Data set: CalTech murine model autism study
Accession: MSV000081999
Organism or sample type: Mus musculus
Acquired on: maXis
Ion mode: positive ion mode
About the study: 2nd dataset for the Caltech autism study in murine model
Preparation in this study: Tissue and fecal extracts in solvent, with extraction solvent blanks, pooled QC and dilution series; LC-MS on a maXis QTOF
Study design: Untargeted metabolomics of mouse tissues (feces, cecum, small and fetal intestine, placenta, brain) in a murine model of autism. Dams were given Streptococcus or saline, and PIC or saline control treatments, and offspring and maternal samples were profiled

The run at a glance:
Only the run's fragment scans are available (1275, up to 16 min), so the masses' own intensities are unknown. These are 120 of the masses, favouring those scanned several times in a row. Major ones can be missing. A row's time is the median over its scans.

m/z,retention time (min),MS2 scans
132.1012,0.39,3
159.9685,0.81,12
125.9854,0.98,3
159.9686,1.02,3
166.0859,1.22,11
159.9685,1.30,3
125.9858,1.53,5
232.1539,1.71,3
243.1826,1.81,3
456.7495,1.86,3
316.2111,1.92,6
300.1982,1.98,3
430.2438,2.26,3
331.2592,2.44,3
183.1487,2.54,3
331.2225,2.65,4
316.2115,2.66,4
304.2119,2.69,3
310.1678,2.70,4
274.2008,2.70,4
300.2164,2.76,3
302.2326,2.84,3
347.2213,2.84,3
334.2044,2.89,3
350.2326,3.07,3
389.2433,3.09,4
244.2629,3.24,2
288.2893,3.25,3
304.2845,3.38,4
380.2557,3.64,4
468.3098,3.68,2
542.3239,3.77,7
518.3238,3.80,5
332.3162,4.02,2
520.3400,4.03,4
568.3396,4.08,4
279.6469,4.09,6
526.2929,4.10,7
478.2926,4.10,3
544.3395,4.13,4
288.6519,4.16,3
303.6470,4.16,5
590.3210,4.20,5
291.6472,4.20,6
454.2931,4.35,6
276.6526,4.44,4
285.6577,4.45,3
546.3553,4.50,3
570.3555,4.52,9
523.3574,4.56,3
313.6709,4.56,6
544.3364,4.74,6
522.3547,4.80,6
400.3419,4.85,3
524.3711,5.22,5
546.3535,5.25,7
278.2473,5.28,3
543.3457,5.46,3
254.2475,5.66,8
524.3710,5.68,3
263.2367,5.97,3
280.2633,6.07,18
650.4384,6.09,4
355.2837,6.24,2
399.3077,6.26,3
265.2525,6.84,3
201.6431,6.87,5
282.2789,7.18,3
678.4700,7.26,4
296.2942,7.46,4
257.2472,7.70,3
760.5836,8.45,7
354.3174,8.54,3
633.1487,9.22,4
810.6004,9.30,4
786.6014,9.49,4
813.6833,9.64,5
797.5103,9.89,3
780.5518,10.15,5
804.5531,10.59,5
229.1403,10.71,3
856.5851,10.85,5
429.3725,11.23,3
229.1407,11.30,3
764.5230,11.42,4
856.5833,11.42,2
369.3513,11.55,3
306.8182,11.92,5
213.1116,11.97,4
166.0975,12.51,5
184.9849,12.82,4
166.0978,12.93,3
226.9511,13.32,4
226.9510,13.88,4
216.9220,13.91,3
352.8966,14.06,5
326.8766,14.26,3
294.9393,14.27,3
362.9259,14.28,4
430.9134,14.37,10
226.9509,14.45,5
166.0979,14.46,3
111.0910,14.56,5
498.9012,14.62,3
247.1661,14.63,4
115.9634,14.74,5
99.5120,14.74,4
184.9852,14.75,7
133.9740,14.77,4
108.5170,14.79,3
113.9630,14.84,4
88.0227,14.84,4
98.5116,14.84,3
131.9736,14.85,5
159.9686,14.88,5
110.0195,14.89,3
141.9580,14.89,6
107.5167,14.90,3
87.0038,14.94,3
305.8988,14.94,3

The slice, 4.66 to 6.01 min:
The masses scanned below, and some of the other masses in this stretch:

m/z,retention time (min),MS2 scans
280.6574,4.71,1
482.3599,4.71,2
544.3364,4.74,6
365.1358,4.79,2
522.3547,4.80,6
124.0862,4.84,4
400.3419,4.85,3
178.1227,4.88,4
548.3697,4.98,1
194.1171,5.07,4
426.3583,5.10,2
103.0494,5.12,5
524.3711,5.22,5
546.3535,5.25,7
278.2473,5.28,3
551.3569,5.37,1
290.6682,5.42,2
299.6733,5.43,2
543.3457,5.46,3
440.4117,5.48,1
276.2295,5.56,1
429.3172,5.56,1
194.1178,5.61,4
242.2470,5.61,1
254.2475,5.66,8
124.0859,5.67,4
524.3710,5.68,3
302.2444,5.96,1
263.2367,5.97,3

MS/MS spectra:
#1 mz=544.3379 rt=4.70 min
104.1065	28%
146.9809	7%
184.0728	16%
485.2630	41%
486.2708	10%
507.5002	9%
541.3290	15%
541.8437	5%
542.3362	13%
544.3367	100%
Likely the lipid LPC 18:1 (C26H52NO7P, [M+Na]+).
Fragment ions:
  544.3367 C26H52NNaO7P+ precursor
  485.2630 C23H43NaO7P+
  146.9809 C2H5NaO4P+
  104.1065 C5H14NO+

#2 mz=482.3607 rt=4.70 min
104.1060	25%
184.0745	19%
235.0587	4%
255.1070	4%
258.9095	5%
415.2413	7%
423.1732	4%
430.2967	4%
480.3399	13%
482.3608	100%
Tentative formulas, best first: C24H53NO6P+, score 0.14.

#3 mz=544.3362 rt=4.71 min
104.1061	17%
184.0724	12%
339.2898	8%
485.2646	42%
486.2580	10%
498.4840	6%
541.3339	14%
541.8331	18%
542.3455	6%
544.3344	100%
C26H52NNaO7P+; most likely C26H52NO7P as [M+Na]+. No structure assigned. Class: Glycerophospholipids.
Fragment ions:
  544.3344 C26H52NNaO7P+ precursor
  486.2580 C22H42NNaO7P+
  485.2646 C23H43NaO7P+
  339.2898 C21H39O3+
  104.1061 C5H14NO+

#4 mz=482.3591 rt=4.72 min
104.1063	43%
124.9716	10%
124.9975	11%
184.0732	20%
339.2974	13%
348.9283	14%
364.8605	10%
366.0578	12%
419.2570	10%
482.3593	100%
Unknown.

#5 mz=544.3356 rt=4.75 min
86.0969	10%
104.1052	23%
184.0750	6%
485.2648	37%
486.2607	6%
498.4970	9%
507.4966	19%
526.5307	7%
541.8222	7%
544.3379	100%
Likely the lipid LPC 18:1 (C26H52NO7P, [M+Na]+).

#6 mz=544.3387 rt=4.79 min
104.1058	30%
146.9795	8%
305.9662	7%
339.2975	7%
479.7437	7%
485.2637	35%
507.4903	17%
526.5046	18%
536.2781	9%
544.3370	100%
Ion formula C26H52NNaO7P+; adduct and structure open. Another ion of the same compound would help confirm this.

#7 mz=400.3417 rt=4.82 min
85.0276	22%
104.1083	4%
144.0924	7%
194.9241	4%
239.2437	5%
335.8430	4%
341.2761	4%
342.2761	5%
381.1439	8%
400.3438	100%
Ion formula C23H46NO4+; adduct and structure open.

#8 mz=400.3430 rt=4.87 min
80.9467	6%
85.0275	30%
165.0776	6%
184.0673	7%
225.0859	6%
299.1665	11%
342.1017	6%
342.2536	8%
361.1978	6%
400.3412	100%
Best ion formula, uncertain: C23H46NO4+.

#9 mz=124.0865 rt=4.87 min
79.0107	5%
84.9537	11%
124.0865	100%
Best ion formula, uncertain: C6H10N3+. This scan alone may not settle the call.

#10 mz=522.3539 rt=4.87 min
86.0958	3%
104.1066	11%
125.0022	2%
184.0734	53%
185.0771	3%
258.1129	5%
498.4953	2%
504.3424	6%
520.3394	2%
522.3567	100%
Appears at about the same time as scan 1, and together they fit one molecule, C26H52NO7P, as [M+Na]+ there and [M+H]+ here. lysophosphatidylcholine; LPC 18:1; C26H52NO7P; [M+H]+.
Fragment ions:
  522.3567 C26H53NO7P+ precursor
  504.3424 C26H51NO6P+
  184.0734 C5H15NO4P+
  104.1066 C5H14NO+
  86.0958 C5H12N+

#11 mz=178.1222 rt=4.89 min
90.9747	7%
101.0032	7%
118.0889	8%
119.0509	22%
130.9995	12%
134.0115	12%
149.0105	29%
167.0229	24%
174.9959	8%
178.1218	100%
Best ion formula, uncertain: C11H16NO+. This scan alone may not settle the call.

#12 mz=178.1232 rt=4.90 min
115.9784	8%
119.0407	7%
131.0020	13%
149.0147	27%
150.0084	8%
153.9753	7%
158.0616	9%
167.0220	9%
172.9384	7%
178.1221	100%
Best ion formula, uncertain: C11H16NO+. This scan alone may not settle the call.

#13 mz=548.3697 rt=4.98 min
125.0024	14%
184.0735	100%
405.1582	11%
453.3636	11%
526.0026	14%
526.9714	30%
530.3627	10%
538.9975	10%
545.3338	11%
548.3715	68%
Tentatively the lipid LPC 20:2 (C28H54NO7P, [M+H]+).
Fragment ions:
  548.3715 C28H55NO7P+ precursor
  530.3627 C28H53NO6P+
  184.0735 C5H15NO4P+

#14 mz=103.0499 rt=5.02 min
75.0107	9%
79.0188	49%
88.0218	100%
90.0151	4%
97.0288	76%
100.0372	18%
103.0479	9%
Best ion formula, uncertain: C3H7N2O2+. This scan alone may not settle the call. Much of the strong signal is not assigned to this ion.

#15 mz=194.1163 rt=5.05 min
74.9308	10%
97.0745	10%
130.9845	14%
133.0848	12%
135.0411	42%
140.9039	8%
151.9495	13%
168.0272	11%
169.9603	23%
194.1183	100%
Best ion formula, uncertain: C11H16NO2+. This scan alone may not settle the call. Much of the strong signal is not assigned to this ion.

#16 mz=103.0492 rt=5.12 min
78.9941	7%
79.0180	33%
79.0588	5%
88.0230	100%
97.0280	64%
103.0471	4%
Best ion formula, uncertain: C3H7N2O2+. This scan alone may not settle the call. Much of the strong signal is not assigned to this ion.

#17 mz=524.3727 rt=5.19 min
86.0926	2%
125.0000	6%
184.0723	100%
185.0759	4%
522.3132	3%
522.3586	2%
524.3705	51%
Ion formula C26H55NO7P+; adduct and structure open. This scan alone may not settle the call.
Fragment ions:
  524.3705 C26H55NO7P+ precursor
  184.0723 C5H15NO4P+
  125.0000 C2H6O4P+

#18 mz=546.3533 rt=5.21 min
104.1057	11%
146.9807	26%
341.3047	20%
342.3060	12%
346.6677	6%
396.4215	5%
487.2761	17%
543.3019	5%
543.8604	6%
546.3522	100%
Tentatively the lipid LPC 18:0 or its isomer PC O-18:0 (C26H54NO7P, [M+Na]+).
Fragment ions:
  546.3522 C26H54NNaO7P+ precursor
  487.2761 C23H45NaO7P+
  341.3047 C21H41O3+
  146.9807 C2H5NaO4P+
  104.1057 C5H14NO+

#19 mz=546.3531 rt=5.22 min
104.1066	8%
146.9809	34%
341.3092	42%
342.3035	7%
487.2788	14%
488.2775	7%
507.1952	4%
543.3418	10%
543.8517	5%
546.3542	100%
Tentatively the lipid LPC 18:0 or its isomer PC O-18:0 (C26H54NO7P, [M+Na]+).
Fragment ions:
  546.3542 C26H54NNaO7P+ precursor
  487.2788 C23H45NaO7P+
  146.9809 C2H5NaO4P+
  104.1066 C5H14NO+

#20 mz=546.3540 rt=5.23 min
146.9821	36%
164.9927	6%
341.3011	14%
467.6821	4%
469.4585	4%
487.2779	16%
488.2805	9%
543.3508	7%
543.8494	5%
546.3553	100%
Likely the lipid LPC 18:0 or its isomer PC O-18:0 (C26H54NO7P, [M+Na]+). Another ion of the same compound would help confirm this.
Fragment ions:
  546.3553 C26H54NNaO7P+ precursor
  487.2779 C23H45NaO7P+
  341.3011 C21H41O3+
  164.9927 C2H7NaO5P+
  146.9821 C2H5NaO4P+

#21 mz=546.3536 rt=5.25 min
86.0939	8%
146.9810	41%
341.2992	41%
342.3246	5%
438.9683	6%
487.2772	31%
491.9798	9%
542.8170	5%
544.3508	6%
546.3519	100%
Ion formula C26H54NNaO7P+; adduct and structure open. This scan alone may not settle the call.

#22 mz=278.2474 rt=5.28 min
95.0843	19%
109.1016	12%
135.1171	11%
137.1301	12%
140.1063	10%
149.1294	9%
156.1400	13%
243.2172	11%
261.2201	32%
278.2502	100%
Losses from the precursor: NH3 to 261.2201.

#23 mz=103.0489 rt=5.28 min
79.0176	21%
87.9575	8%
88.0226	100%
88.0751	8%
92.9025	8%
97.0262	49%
No annotation.

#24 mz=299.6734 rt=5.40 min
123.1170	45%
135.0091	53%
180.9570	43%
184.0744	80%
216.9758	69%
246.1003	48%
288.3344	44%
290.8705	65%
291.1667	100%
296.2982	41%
No annotation.

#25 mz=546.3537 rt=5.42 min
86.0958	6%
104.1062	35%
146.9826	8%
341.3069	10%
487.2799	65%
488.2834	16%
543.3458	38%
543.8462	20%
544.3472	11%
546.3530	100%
Likely the lipid LPC 18:0 (C26H54NO7P, [M+Na]+).
Fragment ions:
  546.3530 C26H54NNaO7P+ precursor
  487.2799 C23H45NaO7P+
  104.1062 C5H14NO+
  86.0958 C5H12N+

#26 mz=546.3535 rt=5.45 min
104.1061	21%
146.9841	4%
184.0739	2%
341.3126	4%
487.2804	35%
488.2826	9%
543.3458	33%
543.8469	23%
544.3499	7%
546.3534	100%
Likely the lipid LPC 18:0 (C26H54NO7P, [M+Na]+).

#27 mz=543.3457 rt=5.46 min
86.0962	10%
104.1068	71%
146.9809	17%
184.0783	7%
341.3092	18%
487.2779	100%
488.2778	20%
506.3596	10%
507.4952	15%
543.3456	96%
Not annotated.

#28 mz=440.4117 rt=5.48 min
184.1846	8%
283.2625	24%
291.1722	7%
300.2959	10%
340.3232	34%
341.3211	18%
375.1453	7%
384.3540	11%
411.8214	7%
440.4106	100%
Best ion formula, uncertain: C27H54NO3+. This scan alone may not settle the call.

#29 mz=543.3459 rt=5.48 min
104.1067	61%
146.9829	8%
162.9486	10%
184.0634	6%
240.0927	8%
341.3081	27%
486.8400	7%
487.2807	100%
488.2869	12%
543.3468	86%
Losses from the precursor: C4H8 to 487.2807.

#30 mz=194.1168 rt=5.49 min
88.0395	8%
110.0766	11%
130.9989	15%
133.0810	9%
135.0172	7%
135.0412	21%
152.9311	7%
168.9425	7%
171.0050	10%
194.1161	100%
Best ion formula, uncertain: C11H16NO2+. This scan alone may not settle the call.

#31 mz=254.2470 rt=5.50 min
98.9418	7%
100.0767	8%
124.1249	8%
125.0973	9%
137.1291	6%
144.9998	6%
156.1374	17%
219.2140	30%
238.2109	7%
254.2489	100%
Best ion formula, uncertain: C16H32NO+.

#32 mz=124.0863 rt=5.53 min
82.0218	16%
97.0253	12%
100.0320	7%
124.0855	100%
Best ion formula, uncertain: C6H10N3+. This scan alone may not settle the call.

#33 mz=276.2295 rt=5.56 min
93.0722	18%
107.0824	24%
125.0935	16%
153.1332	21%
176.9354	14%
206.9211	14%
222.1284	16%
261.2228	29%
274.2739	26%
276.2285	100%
Ion formula C16H31NNaO+; adduct and structure open. Another ion of the same compound would help confirm this. Much of the strong signal is not assigned to this ion.

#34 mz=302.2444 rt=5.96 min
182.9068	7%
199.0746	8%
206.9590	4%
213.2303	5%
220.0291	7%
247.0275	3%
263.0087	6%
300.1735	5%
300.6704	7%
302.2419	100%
Best ion formula, uncertain: C18H33NNaO+. Another ion of the same compound would help confirm this.

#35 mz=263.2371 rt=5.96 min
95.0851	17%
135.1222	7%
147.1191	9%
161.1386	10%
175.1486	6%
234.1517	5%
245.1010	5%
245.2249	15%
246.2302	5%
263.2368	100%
C18H31O+; most likely C18H30O as [M+H]+. No structure assigned.

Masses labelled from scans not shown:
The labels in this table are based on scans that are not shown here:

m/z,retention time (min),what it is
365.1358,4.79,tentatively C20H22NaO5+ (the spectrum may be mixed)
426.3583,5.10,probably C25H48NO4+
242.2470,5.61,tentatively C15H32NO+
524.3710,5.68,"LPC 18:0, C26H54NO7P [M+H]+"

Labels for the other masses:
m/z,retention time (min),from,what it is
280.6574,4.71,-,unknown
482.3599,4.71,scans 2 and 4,unknown
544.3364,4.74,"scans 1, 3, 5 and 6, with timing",probably [M+Na]+ of the molecule that gives 522.3547 (LPC 18:1)
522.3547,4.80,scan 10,"LPC 18:1, C26H52NO7P [M+H]+"
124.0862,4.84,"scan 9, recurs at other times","tentatively C6H10N3+ (perhaps background, or a peak's tail)"
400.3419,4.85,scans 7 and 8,probably C23H46NO4+
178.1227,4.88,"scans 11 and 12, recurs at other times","tentatively C11H16NO+ (perhaps background, or a peak's tail)"
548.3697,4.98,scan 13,"tentatively LPC 20:2, C28H54NO7P [M+H]+"
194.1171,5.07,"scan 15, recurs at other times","tentatively C11H16NO2+ (the spectrum may be mixed) (perhaps background, or a peak's tail)"
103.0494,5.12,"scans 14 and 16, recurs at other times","tentatively C3H7N2O2+ (the spectrum may be mixed) (perhaps background, or a peak's tail)"
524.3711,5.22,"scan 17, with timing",probably [M+H]+ of the molecule that gives 546.3535 (likely LPC 18:0 or its isomer PC O-18:0)
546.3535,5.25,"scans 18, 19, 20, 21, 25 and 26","likely LPC 18:0 or its isomer PC O-18:0, C26H54NO7P [M+Na]+"
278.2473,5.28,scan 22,unknown
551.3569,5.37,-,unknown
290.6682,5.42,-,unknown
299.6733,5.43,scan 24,unknown
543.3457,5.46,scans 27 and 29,unknown
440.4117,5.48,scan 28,tentatively C27H54NO3+
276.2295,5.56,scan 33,probably C16H31NNaO+ (the spectrum may be mixed)
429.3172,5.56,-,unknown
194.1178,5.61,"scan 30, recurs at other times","tentatively C11H16NO2+ (perhaps background, or a peak's tail)"
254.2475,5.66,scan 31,tentatively C16H32NO+
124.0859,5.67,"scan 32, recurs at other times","tentatively C6H10N3+ (perhaps background, or a peak's tail)"
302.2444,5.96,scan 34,tentatively C18H33NNaO+
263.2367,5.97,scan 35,probably C18H30O [M+H]+

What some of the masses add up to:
- At 4.80 min, 2 masses probably come from one molecule, LPC 18:1 (C26H52NO7P): 522.3547 [M+H]+ and 544.3364 [M+Na]+.
- At 5.25 min, 2 masses probably come from one molecule, likely LPC 18:0 or its isomer PC O-18:0 (C26H54NO7P): 546.3535 [M+Na]+ and 524.3711 [M+H]+.